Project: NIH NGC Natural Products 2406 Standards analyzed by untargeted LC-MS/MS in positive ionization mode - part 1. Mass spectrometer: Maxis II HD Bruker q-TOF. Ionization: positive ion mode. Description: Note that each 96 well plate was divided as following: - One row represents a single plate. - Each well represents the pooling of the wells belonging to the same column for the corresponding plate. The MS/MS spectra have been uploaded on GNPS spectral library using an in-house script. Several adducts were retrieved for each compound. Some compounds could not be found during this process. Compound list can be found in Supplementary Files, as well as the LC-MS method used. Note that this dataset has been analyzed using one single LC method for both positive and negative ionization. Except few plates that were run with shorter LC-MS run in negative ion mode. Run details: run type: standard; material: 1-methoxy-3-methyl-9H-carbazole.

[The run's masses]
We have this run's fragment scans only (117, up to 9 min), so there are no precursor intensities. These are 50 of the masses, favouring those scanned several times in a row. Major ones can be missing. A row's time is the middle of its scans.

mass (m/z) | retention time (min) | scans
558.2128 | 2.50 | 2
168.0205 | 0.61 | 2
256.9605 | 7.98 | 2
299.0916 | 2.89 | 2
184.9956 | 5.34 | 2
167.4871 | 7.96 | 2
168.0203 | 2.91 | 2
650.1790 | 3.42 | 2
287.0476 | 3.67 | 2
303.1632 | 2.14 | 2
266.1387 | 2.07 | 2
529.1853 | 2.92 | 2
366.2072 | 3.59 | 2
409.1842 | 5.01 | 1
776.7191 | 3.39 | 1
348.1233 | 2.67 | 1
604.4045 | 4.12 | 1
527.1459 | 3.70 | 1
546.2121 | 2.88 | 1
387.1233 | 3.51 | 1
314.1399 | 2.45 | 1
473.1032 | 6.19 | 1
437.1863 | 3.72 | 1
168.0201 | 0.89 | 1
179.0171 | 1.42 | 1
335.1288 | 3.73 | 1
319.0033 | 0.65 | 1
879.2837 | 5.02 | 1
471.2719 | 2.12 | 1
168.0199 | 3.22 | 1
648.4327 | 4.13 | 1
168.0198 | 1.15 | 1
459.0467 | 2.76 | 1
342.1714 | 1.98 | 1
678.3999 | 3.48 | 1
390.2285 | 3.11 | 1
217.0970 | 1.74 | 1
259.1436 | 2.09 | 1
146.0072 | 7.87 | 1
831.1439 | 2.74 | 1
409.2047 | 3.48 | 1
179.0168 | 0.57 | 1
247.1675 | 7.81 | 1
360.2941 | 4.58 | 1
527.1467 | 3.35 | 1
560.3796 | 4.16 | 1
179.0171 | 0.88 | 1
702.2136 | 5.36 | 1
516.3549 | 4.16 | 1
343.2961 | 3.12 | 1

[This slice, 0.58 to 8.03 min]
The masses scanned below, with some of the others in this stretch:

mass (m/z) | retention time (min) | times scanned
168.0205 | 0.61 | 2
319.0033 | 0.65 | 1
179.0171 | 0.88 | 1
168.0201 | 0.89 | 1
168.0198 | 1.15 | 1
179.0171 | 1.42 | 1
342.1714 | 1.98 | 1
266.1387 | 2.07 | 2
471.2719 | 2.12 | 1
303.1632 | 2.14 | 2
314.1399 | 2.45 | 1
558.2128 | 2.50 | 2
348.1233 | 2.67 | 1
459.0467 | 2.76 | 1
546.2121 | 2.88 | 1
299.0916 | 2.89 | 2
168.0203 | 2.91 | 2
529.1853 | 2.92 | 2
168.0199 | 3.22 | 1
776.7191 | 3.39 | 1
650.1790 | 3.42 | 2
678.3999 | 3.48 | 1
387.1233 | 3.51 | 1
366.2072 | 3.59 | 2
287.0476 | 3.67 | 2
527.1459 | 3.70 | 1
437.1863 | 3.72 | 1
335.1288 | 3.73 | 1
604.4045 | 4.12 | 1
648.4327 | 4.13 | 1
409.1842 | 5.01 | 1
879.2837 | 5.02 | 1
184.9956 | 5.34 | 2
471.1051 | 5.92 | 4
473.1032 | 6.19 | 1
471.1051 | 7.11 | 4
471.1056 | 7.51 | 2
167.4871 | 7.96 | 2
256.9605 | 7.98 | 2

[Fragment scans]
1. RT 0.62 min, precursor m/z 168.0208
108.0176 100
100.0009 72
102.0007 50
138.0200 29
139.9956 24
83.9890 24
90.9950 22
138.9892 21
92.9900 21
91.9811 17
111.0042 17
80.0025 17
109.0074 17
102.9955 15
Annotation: Probably not a sample metabolite as such: magnesium adduct ion, MgC5H8N2OS+.

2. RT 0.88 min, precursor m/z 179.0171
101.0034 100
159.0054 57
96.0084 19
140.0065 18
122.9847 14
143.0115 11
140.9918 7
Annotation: Tentative composition C4H12NaO2S2+. A better scan would help confirm this. Some main peaks are unassigned, so the spectrum may be mixed.

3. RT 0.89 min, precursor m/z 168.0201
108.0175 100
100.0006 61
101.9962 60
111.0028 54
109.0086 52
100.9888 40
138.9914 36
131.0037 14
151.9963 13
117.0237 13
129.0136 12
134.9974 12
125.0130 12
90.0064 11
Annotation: Probably not a sample metabolite as such: magnesium adduct ion, MgC5H8N2OS+.

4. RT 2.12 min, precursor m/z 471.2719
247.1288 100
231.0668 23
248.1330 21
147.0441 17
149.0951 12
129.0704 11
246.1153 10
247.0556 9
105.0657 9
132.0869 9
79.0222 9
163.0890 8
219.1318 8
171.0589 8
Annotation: Tentative composition C26H40NaO6+. The call may need more than this one scan.

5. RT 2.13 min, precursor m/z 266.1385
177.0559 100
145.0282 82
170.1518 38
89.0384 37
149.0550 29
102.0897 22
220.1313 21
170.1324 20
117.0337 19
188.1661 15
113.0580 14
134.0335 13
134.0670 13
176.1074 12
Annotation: Tentative composition C14H20NO4+.

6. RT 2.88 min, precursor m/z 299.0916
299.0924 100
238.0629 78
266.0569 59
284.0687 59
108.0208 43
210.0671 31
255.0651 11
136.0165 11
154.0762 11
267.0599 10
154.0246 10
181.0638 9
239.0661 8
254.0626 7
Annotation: Fragment formulas: 255.0651 C15H11O4+, 181.0638 C13H9O+. [M+H]+ of C17H14O5; a weak lead is 5-hydroxy-6,7-dimethoxyflavone, COc1cc2oc(-c3ccccc3)cc(=O)c2c(O)c1OC or something close to it. Likely class: Flavonoids.
Candidates for C17H14O5 [M+H]+, with the chance of each: 5-hydroxy-6,7-dimethoxyflavone, COc1cc2oc(-c3ccccc3)cc(=O)c2c(O)c1OC: 0.32; something else: 0.68

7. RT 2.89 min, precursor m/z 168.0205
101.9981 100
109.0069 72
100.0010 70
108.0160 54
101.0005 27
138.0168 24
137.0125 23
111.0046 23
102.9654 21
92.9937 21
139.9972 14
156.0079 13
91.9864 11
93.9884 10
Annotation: Probably not a sample metabolite as such: magnesium adduct ion, MgC5H8N2OS+.

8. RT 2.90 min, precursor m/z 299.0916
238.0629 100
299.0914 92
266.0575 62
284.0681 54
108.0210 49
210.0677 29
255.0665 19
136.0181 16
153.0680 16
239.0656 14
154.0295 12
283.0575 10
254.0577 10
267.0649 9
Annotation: [M+H]+ of C17H14O5; a weak lead is 5-hydroxy-6,7-dimethoxyflavone, COc1cc2oc(-c3ccccc3)cc(=O)c2c(O)c1OC or something close to it. Likely class: Flavonoids.
Candidates for C17H14O5 [M+H]+, with the chance of each: 5-hydroxy-6,7-dimethoxyflavone, COc1cc2oc(-c3ccccc3)cc(=O)c2c(O)c1OC: 0.32; something else: 0.68

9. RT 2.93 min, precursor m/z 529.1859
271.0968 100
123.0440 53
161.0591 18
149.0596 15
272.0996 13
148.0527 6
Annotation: Tentative composition C29H30NaO8+. Another ion of the same compound would help confirm this.

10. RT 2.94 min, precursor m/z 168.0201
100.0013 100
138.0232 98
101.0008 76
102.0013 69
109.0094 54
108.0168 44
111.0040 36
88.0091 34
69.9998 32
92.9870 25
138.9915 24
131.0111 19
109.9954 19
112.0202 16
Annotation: Probably not a sample metabolite as such: magnesium adduct ion, MgC5H8N2OS+.

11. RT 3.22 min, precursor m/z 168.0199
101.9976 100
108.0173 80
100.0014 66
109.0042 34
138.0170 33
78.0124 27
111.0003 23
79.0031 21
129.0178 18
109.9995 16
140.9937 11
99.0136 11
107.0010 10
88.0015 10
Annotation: Probably not a sample metabolite as such: calcium adduct ion, CaC5H8N2O2+.

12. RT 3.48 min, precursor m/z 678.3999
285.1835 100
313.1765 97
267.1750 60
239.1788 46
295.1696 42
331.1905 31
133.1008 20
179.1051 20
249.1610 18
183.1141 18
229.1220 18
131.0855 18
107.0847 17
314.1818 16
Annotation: Tentative composition C40H56NO8+.
Candidates for C40H52O8 [M+NH4]+, with the chance of each: C=C1C(=O)C23CCC4C5(C)CCCC4(OC5=O)C2(C)CCC1(OC(=O)C1(O)CC24CCC5C6(C)CCCC5(OC6=O)C2(C)CCC1C4)C3: 0.20; something else: 0.80

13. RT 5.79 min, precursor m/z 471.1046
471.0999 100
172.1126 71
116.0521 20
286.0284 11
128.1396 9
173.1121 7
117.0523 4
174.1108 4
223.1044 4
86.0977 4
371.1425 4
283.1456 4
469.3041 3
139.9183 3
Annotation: Probably not a sample metabolite as such: aluminium adduct ion, AlC17H25O12Na+.

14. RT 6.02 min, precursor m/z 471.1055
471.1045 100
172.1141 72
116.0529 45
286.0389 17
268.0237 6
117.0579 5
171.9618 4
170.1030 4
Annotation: Probably not a sample metabolite as such: aluminium adduct ion, AlC17H25O12Na+.

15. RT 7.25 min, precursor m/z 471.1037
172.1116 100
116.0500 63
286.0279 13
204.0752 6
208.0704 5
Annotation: Probably not a sample metabolite as such: aluminium adduct ion, AlC17H25O12Na+.

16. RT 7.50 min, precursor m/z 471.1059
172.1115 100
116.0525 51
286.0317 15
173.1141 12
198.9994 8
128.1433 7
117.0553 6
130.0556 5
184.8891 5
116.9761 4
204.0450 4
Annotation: Probably not a sample metabolite as such: aluminium adduct ion, AlC17H25O12Na+.

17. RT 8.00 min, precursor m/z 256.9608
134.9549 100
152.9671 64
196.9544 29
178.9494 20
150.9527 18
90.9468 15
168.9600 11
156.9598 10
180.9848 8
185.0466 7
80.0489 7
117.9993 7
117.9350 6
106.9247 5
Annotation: Likely inorganic or metal-containing ion.

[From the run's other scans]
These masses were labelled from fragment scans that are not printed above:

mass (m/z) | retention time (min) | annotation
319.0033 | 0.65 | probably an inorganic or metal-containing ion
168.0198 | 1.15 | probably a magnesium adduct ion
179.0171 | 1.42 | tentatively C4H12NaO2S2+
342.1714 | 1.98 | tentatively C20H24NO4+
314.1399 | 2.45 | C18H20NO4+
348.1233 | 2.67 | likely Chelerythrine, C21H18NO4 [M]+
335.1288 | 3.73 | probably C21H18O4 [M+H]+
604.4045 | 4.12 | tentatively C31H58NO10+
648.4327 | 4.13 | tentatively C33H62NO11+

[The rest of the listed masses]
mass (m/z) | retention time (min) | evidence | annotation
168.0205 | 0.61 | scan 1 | probably a magnesium adduct ion
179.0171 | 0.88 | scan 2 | tentatively C4H12NaO2S2+ (the spectrum may be mixed)
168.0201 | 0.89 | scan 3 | probably a magnesium adduct ion
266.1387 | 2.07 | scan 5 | tentatively C14H20NO4+
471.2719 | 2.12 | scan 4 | tentatively C26H40NaO6+
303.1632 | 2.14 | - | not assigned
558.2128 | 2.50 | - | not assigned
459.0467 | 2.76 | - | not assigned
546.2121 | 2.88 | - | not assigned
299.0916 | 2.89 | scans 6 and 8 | tentatively 5-hydroxy-6,7-dimethoxyflavone or an isomer, C17H14O5 [M+H]+
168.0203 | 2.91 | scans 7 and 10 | probably a magnesium adduct ion
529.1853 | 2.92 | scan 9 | tentatively C29H30NaO8+
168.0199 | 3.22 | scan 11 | probably a calcium adduct ion
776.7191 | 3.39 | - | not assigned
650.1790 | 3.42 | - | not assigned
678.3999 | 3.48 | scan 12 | tentatively C40H56NO8+
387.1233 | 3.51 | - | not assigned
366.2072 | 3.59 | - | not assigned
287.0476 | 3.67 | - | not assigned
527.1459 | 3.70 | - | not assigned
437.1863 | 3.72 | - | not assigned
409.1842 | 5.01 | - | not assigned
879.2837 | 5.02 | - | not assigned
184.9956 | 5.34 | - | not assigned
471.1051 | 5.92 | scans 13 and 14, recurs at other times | probably an aluminium adduct ion (perhaps background, or a peak's tail)
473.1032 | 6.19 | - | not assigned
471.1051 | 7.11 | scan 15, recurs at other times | probably an aluminium adduct ion (perhaps background, or a peak's tail)
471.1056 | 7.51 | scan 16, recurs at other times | probably an aluminium adduct ion (perhaps background, or a peak's tail)
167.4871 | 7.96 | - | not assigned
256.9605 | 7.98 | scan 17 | probably an inorganic or metal-containing ion